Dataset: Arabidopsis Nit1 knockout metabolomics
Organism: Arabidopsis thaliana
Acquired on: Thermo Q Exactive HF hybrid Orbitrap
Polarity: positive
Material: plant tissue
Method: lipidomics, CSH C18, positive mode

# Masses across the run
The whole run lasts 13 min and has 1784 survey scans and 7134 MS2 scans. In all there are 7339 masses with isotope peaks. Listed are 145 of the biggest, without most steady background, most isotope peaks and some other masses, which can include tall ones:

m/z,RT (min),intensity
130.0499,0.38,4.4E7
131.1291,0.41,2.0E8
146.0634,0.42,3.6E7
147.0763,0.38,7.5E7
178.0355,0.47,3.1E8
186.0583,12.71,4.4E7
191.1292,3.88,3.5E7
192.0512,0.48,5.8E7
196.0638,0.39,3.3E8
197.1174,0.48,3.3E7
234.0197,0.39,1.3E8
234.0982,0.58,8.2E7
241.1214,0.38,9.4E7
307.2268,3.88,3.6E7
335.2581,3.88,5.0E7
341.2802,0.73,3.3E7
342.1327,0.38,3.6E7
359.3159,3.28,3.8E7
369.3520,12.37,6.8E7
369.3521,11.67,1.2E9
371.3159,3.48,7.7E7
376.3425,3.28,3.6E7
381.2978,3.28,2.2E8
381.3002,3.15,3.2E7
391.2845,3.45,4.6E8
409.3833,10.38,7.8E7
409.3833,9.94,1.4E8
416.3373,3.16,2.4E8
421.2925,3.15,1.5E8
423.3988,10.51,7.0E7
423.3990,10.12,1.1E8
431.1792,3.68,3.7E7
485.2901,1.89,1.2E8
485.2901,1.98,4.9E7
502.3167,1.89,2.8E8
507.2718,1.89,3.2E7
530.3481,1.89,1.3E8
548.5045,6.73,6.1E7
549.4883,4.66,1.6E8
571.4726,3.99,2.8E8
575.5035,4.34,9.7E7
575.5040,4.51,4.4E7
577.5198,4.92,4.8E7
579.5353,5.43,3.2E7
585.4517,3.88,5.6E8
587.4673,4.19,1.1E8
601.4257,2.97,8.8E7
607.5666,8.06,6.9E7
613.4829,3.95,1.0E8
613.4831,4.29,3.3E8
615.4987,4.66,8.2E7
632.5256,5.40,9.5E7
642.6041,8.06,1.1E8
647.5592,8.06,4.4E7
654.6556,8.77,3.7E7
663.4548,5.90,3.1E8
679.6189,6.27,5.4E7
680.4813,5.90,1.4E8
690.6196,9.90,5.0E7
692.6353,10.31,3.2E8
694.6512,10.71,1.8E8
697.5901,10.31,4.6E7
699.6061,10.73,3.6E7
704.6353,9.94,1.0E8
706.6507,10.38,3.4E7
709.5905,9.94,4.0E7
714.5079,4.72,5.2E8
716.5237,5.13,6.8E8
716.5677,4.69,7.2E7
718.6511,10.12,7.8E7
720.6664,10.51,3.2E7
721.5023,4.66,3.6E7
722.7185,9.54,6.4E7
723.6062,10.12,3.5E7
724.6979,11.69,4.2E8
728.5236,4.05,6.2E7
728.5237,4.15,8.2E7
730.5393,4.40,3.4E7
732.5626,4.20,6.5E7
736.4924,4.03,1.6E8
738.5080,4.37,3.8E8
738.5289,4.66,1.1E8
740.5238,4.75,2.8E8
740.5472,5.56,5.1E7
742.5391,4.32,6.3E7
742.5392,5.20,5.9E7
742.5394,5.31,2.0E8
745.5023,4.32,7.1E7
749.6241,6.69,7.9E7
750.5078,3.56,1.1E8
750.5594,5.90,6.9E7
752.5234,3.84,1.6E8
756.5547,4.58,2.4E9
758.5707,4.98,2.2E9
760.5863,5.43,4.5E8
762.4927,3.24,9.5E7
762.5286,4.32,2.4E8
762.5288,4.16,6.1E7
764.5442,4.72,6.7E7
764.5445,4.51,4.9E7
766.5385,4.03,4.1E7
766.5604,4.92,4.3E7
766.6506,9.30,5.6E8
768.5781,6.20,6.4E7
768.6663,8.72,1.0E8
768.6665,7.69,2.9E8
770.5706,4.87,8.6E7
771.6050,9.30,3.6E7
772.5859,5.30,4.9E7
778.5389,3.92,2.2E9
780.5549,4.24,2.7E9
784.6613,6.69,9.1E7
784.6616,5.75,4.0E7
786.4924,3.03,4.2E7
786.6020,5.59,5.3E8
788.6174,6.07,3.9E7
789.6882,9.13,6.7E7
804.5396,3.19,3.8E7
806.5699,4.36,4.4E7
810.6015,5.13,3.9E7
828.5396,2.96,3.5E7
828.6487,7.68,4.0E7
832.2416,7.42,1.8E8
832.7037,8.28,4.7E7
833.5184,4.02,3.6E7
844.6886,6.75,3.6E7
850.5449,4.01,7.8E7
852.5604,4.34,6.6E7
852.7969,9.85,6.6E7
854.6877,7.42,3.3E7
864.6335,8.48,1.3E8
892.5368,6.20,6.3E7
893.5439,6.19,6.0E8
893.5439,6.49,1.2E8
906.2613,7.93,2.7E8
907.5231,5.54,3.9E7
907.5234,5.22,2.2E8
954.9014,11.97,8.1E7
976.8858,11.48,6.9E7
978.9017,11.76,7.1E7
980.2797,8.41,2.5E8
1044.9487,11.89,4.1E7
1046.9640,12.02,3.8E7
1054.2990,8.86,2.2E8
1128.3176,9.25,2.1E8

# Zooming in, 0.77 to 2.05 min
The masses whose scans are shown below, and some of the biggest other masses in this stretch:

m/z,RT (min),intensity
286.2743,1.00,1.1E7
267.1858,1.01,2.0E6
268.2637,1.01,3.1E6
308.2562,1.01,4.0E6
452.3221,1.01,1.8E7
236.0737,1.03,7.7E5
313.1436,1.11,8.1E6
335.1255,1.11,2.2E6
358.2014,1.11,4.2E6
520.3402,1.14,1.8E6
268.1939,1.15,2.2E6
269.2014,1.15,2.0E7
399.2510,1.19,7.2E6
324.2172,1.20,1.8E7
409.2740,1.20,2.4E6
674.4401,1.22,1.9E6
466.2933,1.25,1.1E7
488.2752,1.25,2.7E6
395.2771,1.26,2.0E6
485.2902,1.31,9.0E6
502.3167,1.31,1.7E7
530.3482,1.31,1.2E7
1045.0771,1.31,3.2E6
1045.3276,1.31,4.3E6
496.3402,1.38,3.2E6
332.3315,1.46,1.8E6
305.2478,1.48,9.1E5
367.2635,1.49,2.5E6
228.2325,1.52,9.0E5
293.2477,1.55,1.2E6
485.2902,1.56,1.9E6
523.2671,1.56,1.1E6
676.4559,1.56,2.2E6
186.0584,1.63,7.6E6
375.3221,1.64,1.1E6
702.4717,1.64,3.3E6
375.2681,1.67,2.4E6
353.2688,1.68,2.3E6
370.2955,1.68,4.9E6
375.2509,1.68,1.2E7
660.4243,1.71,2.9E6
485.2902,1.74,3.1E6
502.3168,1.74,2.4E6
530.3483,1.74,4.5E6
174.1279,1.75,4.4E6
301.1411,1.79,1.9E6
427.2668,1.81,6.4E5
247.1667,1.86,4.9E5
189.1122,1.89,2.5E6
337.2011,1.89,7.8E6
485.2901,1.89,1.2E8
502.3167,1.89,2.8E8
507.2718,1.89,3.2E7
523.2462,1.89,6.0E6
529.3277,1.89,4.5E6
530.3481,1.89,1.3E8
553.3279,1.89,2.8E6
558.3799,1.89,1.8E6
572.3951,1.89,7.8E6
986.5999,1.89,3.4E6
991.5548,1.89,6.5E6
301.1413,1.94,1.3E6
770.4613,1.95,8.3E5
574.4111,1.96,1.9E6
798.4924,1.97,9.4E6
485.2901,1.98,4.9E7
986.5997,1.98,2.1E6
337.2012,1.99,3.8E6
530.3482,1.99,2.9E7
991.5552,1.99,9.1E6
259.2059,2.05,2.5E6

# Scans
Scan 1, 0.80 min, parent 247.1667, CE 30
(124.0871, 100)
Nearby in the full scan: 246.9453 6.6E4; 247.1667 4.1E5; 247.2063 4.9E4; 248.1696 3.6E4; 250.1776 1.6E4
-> Tentative composition C12H19N6+.
Assigned peaks:
- m/z 124.0871 C6H10N3+

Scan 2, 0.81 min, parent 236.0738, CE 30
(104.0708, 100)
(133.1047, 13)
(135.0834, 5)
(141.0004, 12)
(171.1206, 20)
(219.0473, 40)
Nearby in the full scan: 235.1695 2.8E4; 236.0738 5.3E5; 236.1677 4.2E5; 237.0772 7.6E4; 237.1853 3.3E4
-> Tentative composition C12H14NO2S+. Another ion of the same compound would help confirm this.
Assigned peaks:
- m/z 141.0004 C6H5O2S+ loss of C6H9N
- m/z 219.0473 C12H11O2S+ loss of NH3

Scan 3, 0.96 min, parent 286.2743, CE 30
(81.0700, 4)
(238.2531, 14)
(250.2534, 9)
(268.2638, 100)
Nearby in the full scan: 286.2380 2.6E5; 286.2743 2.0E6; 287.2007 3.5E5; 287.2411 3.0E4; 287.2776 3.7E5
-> Ion C17H36NO2+, likely [M+H]+ of C17H35NO2; structure open. Class: Organooxygen compounds.
Assigned peaks:
- m/z 81.0700 C6H9+
- m/z 238.2531 C16H32N+ loss of CH4O2
- m/z 250.2534 C17H32N+ loss of 2 H2O
- m/z 268.2638 C17H34NO+ loss of H2O

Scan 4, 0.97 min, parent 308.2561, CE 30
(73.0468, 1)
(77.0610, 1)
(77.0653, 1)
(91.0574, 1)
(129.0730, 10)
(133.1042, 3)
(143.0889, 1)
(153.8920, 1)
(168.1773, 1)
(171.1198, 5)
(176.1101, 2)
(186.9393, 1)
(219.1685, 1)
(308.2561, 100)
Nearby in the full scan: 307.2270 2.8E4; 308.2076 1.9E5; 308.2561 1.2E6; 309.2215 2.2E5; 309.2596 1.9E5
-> Elutes with scan 3, and together they fit one molecule, C17H35NO2, as [M+H]+ there and [M+Na]+ here. That would make the ion C17H35NNaO2+.

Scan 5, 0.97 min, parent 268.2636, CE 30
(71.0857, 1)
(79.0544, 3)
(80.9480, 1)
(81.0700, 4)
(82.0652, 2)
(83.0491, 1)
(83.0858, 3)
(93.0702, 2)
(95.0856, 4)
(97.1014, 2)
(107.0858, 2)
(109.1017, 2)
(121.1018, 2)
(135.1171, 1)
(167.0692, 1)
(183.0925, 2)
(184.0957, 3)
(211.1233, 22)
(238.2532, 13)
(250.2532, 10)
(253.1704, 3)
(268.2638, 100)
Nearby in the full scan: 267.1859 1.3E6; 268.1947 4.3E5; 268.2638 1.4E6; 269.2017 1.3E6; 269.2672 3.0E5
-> Appears at about the same time as scan 3, and the two masses fit one molecule, C17H35NO2, as [M+H]+ there and [M+H-H2O]+ here. The ion is then C17H34NO+.
Assigned peaks:
- m/z 71.0857 C5H11+
- m/z 79.0544 C6H7+
- m/z 81.0700 C6H9+
- m/z 82.0652 C5H8N+
- m/z 83.0491 C5H7O+
- m/z 83.0858 C6H11+
- m/z 93.0702 C7H9+
- m/z 95.0856 C7H11+
- m/z 97.1014 C7H13+
- m/z 107.0858 C8H11+
- m/z 109.1017 C8H13+
- m/z 135.1171 C10H15+
- m/z 238.2532 C16H32N+ loss of CH2O
- m/z 250.2532 C17H32N+ loss of H2O
- m/z 268.2638 C17H34NO+ (precursor)

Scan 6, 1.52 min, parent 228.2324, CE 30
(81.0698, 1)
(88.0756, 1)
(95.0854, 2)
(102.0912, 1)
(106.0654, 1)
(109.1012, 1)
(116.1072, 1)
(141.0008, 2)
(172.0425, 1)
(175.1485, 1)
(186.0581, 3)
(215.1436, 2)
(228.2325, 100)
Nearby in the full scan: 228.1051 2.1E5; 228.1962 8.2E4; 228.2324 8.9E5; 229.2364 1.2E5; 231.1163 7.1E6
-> Ion C14H30NO+, likely [M+H]+ of C14H29NO; structure open.

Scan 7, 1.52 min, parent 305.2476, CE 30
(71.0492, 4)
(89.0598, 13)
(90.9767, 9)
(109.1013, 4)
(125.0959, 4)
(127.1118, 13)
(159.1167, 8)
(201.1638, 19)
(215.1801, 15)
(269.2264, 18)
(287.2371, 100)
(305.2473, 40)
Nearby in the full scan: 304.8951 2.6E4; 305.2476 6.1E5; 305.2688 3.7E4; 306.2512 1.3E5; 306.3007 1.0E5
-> Ion C20H33O2+, likely [M+H]+ of C20H32O2; structure open.
Assigned peaks:
- m/z 71.0492 C4H7O+
- m/z 109.1013 C8H13+
- m/z 125.0959 C8H13O+
- m/z 127.1118 C8H15O+
- m/z 159.1167 C12H15+
- m/z 201.1638 C15H21+
- m/z 215.1801 C16H23+ loss of C4H10O2
- m/z 269.2264 C20H29+ loss of 2 H2O
- m/z 287.2371 C20H31O+ loss of H2O
- m/z 305.2473 C20H33O2+ (precursor)
Candidates for C20H32O2 [M+H]+, with the chance of each:
- C=C1CCC(C(C)CCC(=O)C(C)C)C(O)C2C(C)=CCC12 (8%)
- C=C1CCC(=O)C(C)CCC2C1CC2(C)CCC(=O)C(C)C (4%)
- other (88%)

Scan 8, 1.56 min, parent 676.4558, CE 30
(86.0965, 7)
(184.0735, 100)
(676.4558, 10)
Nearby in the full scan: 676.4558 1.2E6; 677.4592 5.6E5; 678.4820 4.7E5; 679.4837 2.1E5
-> Tentative composition C35H67NO9P+.
Assigned peaks:
- m/z 86.0965 C5H12N+
- m/z 184.0735 C5H15NO4P+
- m/z 676.4558 C35H67NO9P+ (precursor)

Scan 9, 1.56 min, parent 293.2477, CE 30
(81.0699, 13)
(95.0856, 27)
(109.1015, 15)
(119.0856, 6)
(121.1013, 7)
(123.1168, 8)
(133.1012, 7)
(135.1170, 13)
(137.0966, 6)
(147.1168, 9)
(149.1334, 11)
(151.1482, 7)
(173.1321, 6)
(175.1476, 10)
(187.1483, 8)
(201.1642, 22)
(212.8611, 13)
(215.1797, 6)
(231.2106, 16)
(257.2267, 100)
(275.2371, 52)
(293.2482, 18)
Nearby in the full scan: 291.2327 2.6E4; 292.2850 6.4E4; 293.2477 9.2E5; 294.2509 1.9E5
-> Ion C19H33O2+, likely [M+H]+ of C19H32O2; structure open.
Assigned peaks:
- m/z 81.0699 C6H9+
- m/z 95.0856 C7H11+
- m/z 109.1015 C8H13+
- m/z 119.0856 C9H11+
- m/z 123.1168 C9H15+
- m/z 133.1012 C10H13+
- m/z 135.1170 C10H15+
- m/z 137.0966 C9H13O+
- m/z 147.1168 C11H15+
- m/z 149.1334 C11H17+
- m/z 151.1482 C11H19+
- m/z 175.1476 C13H19+
- m/z 215.1797 C16H23+
- m/z 231.2106 C17H27+ loss of C2H6O2
- m/z 257.2267 C19H29+ loss of 2 H2O
- m/z 275.2371 C19H31O+ loss of H2O
- m/z 293.2482 C19H33O2+ (precursor)

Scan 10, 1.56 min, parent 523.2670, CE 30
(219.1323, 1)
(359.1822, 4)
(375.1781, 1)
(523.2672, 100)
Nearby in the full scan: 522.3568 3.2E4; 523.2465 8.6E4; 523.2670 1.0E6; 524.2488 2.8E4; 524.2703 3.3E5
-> Tentative composition C29H40NaO7+.

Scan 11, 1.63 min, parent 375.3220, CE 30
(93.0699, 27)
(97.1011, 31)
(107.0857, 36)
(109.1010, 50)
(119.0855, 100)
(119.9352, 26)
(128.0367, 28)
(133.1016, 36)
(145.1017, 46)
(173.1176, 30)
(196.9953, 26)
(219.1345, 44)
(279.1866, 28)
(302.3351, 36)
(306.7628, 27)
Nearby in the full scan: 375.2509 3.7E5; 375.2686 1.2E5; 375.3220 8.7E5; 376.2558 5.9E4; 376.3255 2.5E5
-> Formula only (level 4): ion C20H43N2O4+; adduct uncertain.
Assigned peaks:
- m/z 93.0699 C7H9+
- m/z 97.1011 C7H13+
- m/z 107.0857 C8H11+
- m/z 109.1010 C8H13+
- m/z 119.0855 C9H11+
- m/z 133.1016 C10H13+
- m/z 145.1017 C11H13+
- m/z 173.1176 C9H17O3+
- m/z 219.1345 C9H19N2O4+

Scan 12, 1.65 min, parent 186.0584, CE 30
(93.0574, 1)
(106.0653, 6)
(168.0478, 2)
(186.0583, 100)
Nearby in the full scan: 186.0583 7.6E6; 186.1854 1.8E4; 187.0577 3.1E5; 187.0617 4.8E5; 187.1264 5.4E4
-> Tentative composition C8H12NO2S+. This spectrum alone may not be enough to confirm it.
Assigned peaks:
- m/z 93.0574 C6H7N+•
- m/z 106.0653 C7H8N+ loss of CH4O2S
- m/z 168.0478 C8H10NOS+ loss of H2O
- m/z 186.0583 C8H12NO2S+ (precursor)

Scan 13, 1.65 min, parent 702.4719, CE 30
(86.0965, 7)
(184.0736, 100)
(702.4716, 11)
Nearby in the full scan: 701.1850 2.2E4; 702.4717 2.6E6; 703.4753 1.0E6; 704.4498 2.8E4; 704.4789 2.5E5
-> Tentative composition C37H69NO9P+.
Assigned peaks:
- m/z 86.0965 C5H12N+
- m/z 184.0736 C5H15NO4P+
- m/z 702.4716 C37H69NO9P+ (precursor)

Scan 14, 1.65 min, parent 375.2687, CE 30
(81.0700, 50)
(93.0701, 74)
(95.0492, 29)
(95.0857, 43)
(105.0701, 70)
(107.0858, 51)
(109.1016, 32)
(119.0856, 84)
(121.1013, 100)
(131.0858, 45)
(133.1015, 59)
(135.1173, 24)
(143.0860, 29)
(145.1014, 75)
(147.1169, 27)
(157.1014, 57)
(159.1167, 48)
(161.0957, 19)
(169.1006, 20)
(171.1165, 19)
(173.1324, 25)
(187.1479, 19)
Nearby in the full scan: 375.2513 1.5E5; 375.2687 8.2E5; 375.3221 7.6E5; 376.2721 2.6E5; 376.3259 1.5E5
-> Tentative composition C27H35O+. The spectrum may be mixed.
Assigned peaks:
- m/z 81.0700 C6H9+
- m/z 93.0701 C7H9+
- m/z 95.0492 C6H7O+
- m/z 95.0857 C7H11+
- m/z 105.0701 C8H9+
- m/z 107.0858 C8H11+
- m/z 109.1016 C8H13+
- m/z 119.0856 C9H11+
- m/z 131.0858 C10H11+
- m/z 133.1015 C10H13+
- m/z 135.1173 C10H15+
- m/z 143.0860 C11H11+
- m/z 145.1014 C11H13+
- m/z 147.1169 C11H15+
- m/z 157.1014 C12H13+
- m/z 159.1167 C12H15+
- m/z 161.0957 C11H13O+
- m/z 169.1006 C13H13+
- m/z 171.1165 C13H15+
- m/z 173.1324 C13H17+
- m/z 187.1479 C14H19+
Candidates, with the chance of each:
- 3-hydroxy-10'-apo-alpha-carotenal, CC(C=CC=O)=CC=CC=C(C)C=CC=C(C)C=CC1C(C)=CC(O)CC1(C)C as [M+H-H2O]+ (13%)
- CC(C=CC=O)=CC=CC=C(C)C=CC=C(C)C=CC1C(C)=CC=CC1(C)C as [M+H]+ (in silico) (9%)
- other (78%)

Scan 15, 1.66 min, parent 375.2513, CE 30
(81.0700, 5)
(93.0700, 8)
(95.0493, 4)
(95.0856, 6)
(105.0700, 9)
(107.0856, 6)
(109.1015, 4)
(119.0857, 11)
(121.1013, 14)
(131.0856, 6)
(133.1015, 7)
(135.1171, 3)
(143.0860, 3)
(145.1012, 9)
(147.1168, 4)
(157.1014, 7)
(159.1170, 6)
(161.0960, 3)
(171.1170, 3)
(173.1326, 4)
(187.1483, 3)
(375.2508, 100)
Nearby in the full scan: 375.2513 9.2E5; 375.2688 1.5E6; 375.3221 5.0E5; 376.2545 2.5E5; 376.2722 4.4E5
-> Ion C21H36NaO4+, likely [M+Na]+ of C21H36O4; structure open. The spectrum may be mixed.
Assigned peaks:
- m/z 81.0700 C6H9+
- m/z 93.0700 C7H9+
- m/z 95.0493 C6H7O+
- m/z 95.0856 C7H11+
- m/z 105.0700 C8H9+
- m/z 107.0856 C8H11+
- m/z 109.1015 C8H13+
- m/z 119.0857 C9H11+
- m/z 131.0856 C10H11+
- m/z 133.1015 C10H13+
- m/z 135.1171 C10H15+
- m/z 143.0860 C11H11+
- m/z 145.1012 C11H13+
- m/z 147.1168 C11H15+
- m/z 157.1014 C12H13+
- m/z 159.1170 C12H15+
- m/z 161.0960 C11H13O+
- m/z 171.1170 C13H15+
- m/z 173.1326 C13H17+
- m/z 187.1483 C14H19+
- m/z 375.2508 C21H36NaO4+ (precursor)

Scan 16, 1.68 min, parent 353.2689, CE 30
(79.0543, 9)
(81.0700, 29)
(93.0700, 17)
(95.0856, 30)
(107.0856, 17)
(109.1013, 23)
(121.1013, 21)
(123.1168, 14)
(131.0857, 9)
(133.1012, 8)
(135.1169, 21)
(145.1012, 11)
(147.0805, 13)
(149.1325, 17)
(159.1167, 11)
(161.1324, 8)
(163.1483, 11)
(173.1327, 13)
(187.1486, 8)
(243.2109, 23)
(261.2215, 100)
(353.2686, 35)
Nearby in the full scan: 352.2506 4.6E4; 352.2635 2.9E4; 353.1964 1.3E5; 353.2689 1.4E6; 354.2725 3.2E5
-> Appears at about the same time as scan 15, and the two masses fit one molecule, C21H36O4, as [M+Na]+ there and [M+H]+ here. Tentatively the lipid MG 18:3 (C21H36O4, [M+H]+).
Assigned peaks:
- m/z 79.0543 C6H7+
- m/z 81.0700 C6H9+
- m/z 93.0700 C7H9+
- m/z 95.0856 C7H11+
- m/z 107.0856 C8H11+
- m/z 109.1013 C8H13+
- m/z 123.1168 C9H15+
- m/z 131.0857 C10H11+
- m/z 133.1012 C10H13+
- m/z 135.1169 C10H15+
- m/z 145.1012 C11H13+
- m/z 147.0805 C10H11O+
- m/z 149.1325 C11H17+
- m/z 159.1167 C12H15+
- m/z 161.1324 C12H17+
- m/z 163.1483 C12H19+
- m/z 173.1327 C13H17+
- m/z 187.1486 C14H19+
- m/z 243.2109 C18H27+
- m/z 261.2215 C18H29O+ loss of C3H8O3
- m/z 353.2686 C21H37O4+ (precursor)

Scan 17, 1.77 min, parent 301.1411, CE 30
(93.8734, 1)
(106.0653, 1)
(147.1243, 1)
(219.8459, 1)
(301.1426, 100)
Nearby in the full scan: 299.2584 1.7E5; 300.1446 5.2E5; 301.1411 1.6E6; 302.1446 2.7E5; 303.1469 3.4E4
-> The ion is C16H22NaO4+. A better scan would help confirm this.

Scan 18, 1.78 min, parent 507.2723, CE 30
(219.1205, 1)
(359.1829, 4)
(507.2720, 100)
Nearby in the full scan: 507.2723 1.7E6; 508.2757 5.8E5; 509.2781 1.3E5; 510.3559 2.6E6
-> [M+Na]+ of C29H40O6; best candidate, uncertain: CCCc1ccc(C2OC(C(O)CO)C3OC(c4ccc(CCC)cc4)OC(CCC)C3O2)cc1.
Assigned peaks:
- m/z 359.1829 C19H28NaO5+
- m/z 507.2720 C29H40NaO6+ (precursor)
Candidates for C29H40O6 [M+Na]+, with the chance of each:
- CCCc1ccc(C2OC(C(O)CO)C3OC(c4ccc(CCC)cc4)OC(CCC)C3O2)cc1 (57%)
- other (43%)

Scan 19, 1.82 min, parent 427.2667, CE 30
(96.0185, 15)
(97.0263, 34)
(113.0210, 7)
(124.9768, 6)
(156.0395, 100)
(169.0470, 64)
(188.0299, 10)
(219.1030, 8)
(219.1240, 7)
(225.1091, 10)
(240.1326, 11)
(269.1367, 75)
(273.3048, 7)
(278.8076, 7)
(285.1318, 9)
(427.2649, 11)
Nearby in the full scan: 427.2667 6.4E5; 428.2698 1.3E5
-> Ion C21H40NaO7+, likely [M+Na]+ of C21H40O7; structure open.
Assigned peaks:
- m/z 97.0263 C3H6NaO2+
- m/z 113.0210 C3H6NaO3+
- m/z 169.0470 C6H10NaO4+
- m/z 225.1091 C10H18NaO4+
- m/z 269.1367 C12H22NaO5+
- m/z 285.1318 C12H22NaO6+
- m/z 427.2649 C21H40NaO7+ (precursor)

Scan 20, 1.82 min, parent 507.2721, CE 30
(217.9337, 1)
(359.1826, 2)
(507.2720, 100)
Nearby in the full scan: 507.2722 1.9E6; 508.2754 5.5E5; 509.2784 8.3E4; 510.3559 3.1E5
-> The ion is C29H40NaO6+. A better scan would help confirm this.
Assigned peaks:
- m/z 359.1826 C19H28NaO5+
- m/z 507.2720 C29H40NaO6+ (precursor)

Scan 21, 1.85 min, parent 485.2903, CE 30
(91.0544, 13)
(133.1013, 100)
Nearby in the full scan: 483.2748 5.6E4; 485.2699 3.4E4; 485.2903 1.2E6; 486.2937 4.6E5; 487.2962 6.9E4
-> Appears at about the same time as scan 18, and together they fit one molecule, C29H40O6, as [M+Na]+ there and [M+H]+ here. Level 3: C29H40O6 | [M+H]+ | C(O)(CO)C1OC(c2ccc(CCC)cc2)OC2C(CCC)OC(c3ccc(CCC)cc3)OC12 or isomer. (Benzenoids > Benzene and substituted derivatives).
Assigned peaks:
- m/z 91.0544 C7H7+
- m/z 133.1013 C10H13+

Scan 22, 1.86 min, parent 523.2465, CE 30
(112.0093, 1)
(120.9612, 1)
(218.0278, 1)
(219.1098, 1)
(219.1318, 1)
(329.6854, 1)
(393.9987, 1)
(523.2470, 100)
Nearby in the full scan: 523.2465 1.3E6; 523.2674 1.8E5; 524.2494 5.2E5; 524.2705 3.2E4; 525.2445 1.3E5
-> Appears at about the same time as scan 18, and together they fit one molecule, C29H40O6, as [M+Na]+ there and [M+K]+ here. So this ion is probably C29H40KO6+.

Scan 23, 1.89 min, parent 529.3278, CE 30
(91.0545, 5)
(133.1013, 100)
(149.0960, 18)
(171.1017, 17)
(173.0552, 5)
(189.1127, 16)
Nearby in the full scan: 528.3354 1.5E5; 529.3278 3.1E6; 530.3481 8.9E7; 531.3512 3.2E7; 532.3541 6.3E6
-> Small ions: 171.1017 C9H15O3+, 149.0960 C10H13O+, 133.1013 C10H13+, 91.0545 C7H7+.

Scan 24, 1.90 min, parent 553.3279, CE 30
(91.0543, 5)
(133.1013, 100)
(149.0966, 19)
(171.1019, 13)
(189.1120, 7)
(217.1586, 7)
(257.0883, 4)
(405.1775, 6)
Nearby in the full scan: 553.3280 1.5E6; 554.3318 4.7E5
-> Small ions: 171.1019 C9H15O3+, 149.0966 C10H13O+, 133.1013 C10H13+.

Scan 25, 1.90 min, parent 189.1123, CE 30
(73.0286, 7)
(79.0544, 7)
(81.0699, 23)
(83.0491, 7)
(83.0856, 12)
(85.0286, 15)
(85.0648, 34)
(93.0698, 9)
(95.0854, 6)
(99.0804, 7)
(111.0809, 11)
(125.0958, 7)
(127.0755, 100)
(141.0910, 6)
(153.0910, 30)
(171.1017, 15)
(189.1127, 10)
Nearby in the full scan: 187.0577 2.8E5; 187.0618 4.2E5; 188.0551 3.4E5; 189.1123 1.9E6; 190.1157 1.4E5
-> The ion is C9H17O4+. Possibly formed in the source.
Assigned peaks:
- m/z 73.0286 C3H5O2+
- m/z 79.0544 C6H7+
- m/z 81.0699 C6H9+
- m/z 83.0491 C5H7O+
- m/z 83.0856 C6H11+
- m/z 85.0286 C4H5O2+
- m/z 85.0648 C5H9O+
- m/z 93.0698 C7H9+
- m/z 95.0854 C7H11+ loss of C2H6O4
- m/z 99.0804 C6H11O+ loss of C3H6O3
- m/z 111.0809 C7H11O+ loss of C2H6O3
- m/z 125.0958 C8H13O+ loss of CH2O2 + H2O
- m/z 127.0755 C7H11O2+ loss of C2H6O2
- m/z 141.0910 C8H13O2+ loss of CH4O2
- m/z 153.0910 C9H13O2+ loss of 2 H2O
- m/z 171.1017 C9H15O3+ loss of H2O
- m/z 189.1127 C9H17O4+ (precursor)

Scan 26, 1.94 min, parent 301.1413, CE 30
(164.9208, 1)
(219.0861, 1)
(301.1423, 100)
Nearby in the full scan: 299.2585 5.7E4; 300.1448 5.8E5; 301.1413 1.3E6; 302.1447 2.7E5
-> The ion is C16H22NaO4+. A better scan would help confirm this.

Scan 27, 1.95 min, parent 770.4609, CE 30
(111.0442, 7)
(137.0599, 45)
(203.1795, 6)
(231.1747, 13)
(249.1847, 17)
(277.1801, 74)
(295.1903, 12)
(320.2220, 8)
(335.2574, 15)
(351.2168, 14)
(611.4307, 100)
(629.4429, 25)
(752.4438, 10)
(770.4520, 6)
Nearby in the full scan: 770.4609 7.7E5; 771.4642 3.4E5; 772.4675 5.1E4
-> Precursor loses C2H8NO4P to 629.4429. Small ions: 137.0599 C8H9O2+, 111.0442 C6H7O2+.

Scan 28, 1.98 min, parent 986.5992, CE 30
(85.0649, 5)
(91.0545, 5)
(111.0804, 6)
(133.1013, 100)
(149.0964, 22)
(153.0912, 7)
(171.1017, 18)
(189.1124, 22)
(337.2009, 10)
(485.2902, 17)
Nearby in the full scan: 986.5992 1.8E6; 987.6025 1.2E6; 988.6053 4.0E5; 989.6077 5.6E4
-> [2M+NH4]+ of C29H40O6; best candidate, uncertain: CCCc1ccc(C2OC(C(O)CO)C3OC(c4ccc(CCC)cc4)OC(CCC)C3O2)cc1. Another ion of the same compound would help confirm this.
Assigned peaks:
- m/z 85.0649 C5H9O+
- m/z 91.0545 C7H7+
- m/z 111.0804 C7H11O+
- m/z 133.1013 C10H13+
- m/z 149.0964 C10H13O+
- m/z 153.0912 C9H13O2+
- m/z 171.1017 C9H15O3+
- m/z 189.1124 C9H17O4+
- m/z 337.2009 C19H29O5+
- m/z 485.2902 C29H41O6+

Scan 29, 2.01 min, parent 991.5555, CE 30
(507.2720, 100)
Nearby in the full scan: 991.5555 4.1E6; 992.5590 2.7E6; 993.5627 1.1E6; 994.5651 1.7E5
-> Elutes with scan 28, and together they fit one molecule, C29H40O6, as [2M+NH4]+ there and [2M+Na]+ here. [2M+Na]+ of C29H40O6; best candidate, uncertain: CCCc1ccc(C2OC(C(O)CO)C3OC(c4ccc(CCC)cc4)OC(CCC)C3O2)cc1. Another ion of the same compound would help confirm this.
Assigned peaks:
- m/z 507.2720 C29H40NaO6+

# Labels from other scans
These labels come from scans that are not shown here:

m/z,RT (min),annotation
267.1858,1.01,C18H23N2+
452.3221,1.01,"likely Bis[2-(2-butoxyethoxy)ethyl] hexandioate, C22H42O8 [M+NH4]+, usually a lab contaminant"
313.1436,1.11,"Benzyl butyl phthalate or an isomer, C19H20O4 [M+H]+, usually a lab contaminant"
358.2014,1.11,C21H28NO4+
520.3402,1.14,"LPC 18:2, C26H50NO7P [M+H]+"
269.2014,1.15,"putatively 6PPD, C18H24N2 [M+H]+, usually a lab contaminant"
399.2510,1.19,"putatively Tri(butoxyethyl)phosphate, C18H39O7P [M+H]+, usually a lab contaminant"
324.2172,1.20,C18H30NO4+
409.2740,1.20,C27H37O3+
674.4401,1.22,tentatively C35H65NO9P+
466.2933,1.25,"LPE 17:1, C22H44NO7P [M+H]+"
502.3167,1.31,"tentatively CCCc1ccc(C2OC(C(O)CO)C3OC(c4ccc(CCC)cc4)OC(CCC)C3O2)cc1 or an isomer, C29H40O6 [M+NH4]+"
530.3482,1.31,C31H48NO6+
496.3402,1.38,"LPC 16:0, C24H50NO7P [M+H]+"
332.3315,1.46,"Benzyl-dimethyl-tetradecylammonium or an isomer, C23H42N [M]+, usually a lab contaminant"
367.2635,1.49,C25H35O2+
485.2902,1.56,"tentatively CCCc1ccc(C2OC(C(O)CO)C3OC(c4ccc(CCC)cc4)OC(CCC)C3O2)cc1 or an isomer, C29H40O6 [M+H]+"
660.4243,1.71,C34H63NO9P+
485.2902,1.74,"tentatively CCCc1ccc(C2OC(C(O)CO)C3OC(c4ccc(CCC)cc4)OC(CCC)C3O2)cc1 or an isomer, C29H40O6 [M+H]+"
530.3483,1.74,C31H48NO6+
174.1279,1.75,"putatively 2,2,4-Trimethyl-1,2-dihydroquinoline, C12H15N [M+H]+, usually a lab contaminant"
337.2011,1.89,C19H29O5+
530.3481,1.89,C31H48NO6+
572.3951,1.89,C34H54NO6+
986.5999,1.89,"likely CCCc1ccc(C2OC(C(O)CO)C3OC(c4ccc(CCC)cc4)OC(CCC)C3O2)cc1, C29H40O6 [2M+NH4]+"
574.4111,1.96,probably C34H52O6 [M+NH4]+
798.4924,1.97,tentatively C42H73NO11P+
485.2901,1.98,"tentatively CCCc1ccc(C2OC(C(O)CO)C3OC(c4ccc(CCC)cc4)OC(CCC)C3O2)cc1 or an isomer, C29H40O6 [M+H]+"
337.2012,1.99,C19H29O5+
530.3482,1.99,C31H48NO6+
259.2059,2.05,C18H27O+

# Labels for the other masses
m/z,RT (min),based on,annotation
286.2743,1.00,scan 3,probably C17H35NO2 [M+H]+
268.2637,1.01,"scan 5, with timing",probably [M+H-H2O]+ of the molecule that gives 286.2743 (C17H35NO2)
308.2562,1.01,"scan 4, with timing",probably [M+Na]+ of the molecule that gives 286.2743 (C17H35NO2)
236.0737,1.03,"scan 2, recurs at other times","tentatively C12H14NO2S+ (perhaps background, or a peak's tail)"
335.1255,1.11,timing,"probably [M+Na]+ of the molecule that gives 313.1436 (Benzyl butyl phthalate or an isomer), usually a lab contaminant"
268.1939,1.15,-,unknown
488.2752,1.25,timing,probably [M+Na]+ of the molecule that gives 466.2933 (LPE 17:1)
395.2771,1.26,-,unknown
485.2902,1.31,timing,probably [M+H]+ of the molecule that gives 502.3167 (C29H40O6)
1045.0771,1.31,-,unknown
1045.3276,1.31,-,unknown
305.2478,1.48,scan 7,probably C20H32O2 [M+H]+
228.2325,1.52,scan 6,probably C14H29NO [M+H]+
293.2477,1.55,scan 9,probably C19H32O2 [M+H]+
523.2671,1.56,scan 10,tentatively C29H40NaO7+
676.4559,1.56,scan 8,tentatively C35H67NO9P+
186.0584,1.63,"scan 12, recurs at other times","tentatively C8H12NO2S+ (perhaps background, or a peak's tail)"
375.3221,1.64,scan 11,C20H43N2O4+
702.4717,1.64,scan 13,tentatively C37H69NO9P+
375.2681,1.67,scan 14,tentatively C27H35O+ (the spectrum may be mixed)
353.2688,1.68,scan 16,"tentatively MG 18:3, C21H36O4 [M+H]+"
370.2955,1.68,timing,probably [M+NH4]+ of the molecule that gives 353.2688 (tentatively MG 18:3)
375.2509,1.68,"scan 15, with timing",probably [M+Na]+ of the molecule that gives 353.2688 (tentatively MG 18:3)
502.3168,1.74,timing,probably [M+NH4]+ of the molecule that gives 485.2902 (C29H40O6)
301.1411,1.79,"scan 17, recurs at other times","probably C16H22NaO4+ (perhaps background, or a peak's tail)"
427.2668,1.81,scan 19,probably C21H40O7 [M+Na]+
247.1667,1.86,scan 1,tentatively C12H19N6+
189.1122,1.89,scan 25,C9H17O4+
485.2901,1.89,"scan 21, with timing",probably [M+H]+ of the molecule that gives 986.5999 (C29H40O6)
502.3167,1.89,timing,probably [M+NH4]+ of the molecule that gives 986.5999 (C29H40O6)
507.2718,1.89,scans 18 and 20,"tentatively CCCc1ccc(C2OC(C(O)CO)C3OC(c4ccc(CCC)cc4)OC(CCC)C3O2)cc1, C29H40O6 [M+Na]+"
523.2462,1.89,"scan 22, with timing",probably [M+K]+ of the molecule that gives 507.2718 (C29H40O6)
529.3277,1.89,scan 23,unknown
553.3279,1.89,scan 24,unknown
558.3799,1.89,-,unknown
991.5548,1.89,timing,probably [2M+Na]+ of the molecule that gives 986.5999 (C29H40O6)
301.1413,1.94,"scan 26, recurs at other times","probably C16H22NaO4+ (perhaps background, or a peak's tail)"
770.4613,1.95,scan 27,unknown
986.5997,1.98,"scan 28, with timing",probably [2M+NH4]+ of the molecule that gives 485.2901 (C29H40O6)
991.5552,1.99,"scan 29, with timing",probably [2M+Na]+ of the molecule that gives 485.2901 (C29H40O6)

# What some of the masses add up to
- At 1.00 min, 3 masses probably come from one molecule, C17H35NO2: 286.2743 [M+H]+, 308.2562 [M+Na]+ and 268.2637 [M+H-H2O]+.
- At 1.11 min, 2 masses probably come from one molecule, Benzyl butyl phthalate or an isomer (C19H20O4), usually a lab contaminant: 313.1436 [M+H]+ and 335.1255 [M+Na]+.
- At 1.25 min, 2 masses probably come from one molecule, LPE 17:1 (C22H44NO7P): 466.2933 [M+H]+ and 488.2752 [M+Na]+.
- At 1.31 min, 2 masses probably come from one molecule, tentatively CCCc1ccc(C2OC(C(O)CO)C3OC(c4ccc(CCC)cc4)OC(CCC)C3O2)cc1 or an isomer (C29H40O6): 502.3167 [M+NH4]+ and 485.2902 [M+H]+.
- At 1.68 min, 3 masses probably come from one molecule, tentatively MG 18:3 (C21H36O4): 353.2688 [M+H]+, 375.2509 [M+Na]+ and 370.2955 [M+NH4]+.
- At 1.74 min, 2 masses probably come from one molecule, tentatively CCCc1ccc(C2OC(C(O)CO)C3OC(c4ccc(CCC)cc4)OC(CCC)C3O2)cc1 or an isomer (C29H40O6): 485.2902 [M+H]+ and 502.3168 [M+NH4]+.
- At 1.89 min, 4 masses probably come from one molecule, likely CCCc1ccc(C2OC(C(O)CO)C3OC(c4ccc(CCC)cc4)OC(CCC)C3O2)cc1 (C29H40O6): 986.5999 [2M+NH4]+, 485.2901 [M+H]+, 502.3167 [M+NH4]+ and 991.5548 [2M+Na]+.
- At 1.89 min, 2 masses probably come from one molecule, tentatively CCCc1ccc(C2OC(C(O)CO)C3OC(c4ccc(CCC)cc4)OC(CCC)C3O2)cc1 (C29H40O6): 507.2718 [M+Na]+ and 523.2462 [M+K]+.
- At 1.98 min, 3 masses probably come from one molecule, tentatively CCCc1ccc(C2OC(C(O)CO)C3OC(c4ccc(CCC)cc4)OC(CCC)C3O2)cc1 or an isomer (C29H40O6): 485.2901 [M+H]+, 991.5552 [2M+Na]+ and 986.5997 [2M+NH4]+.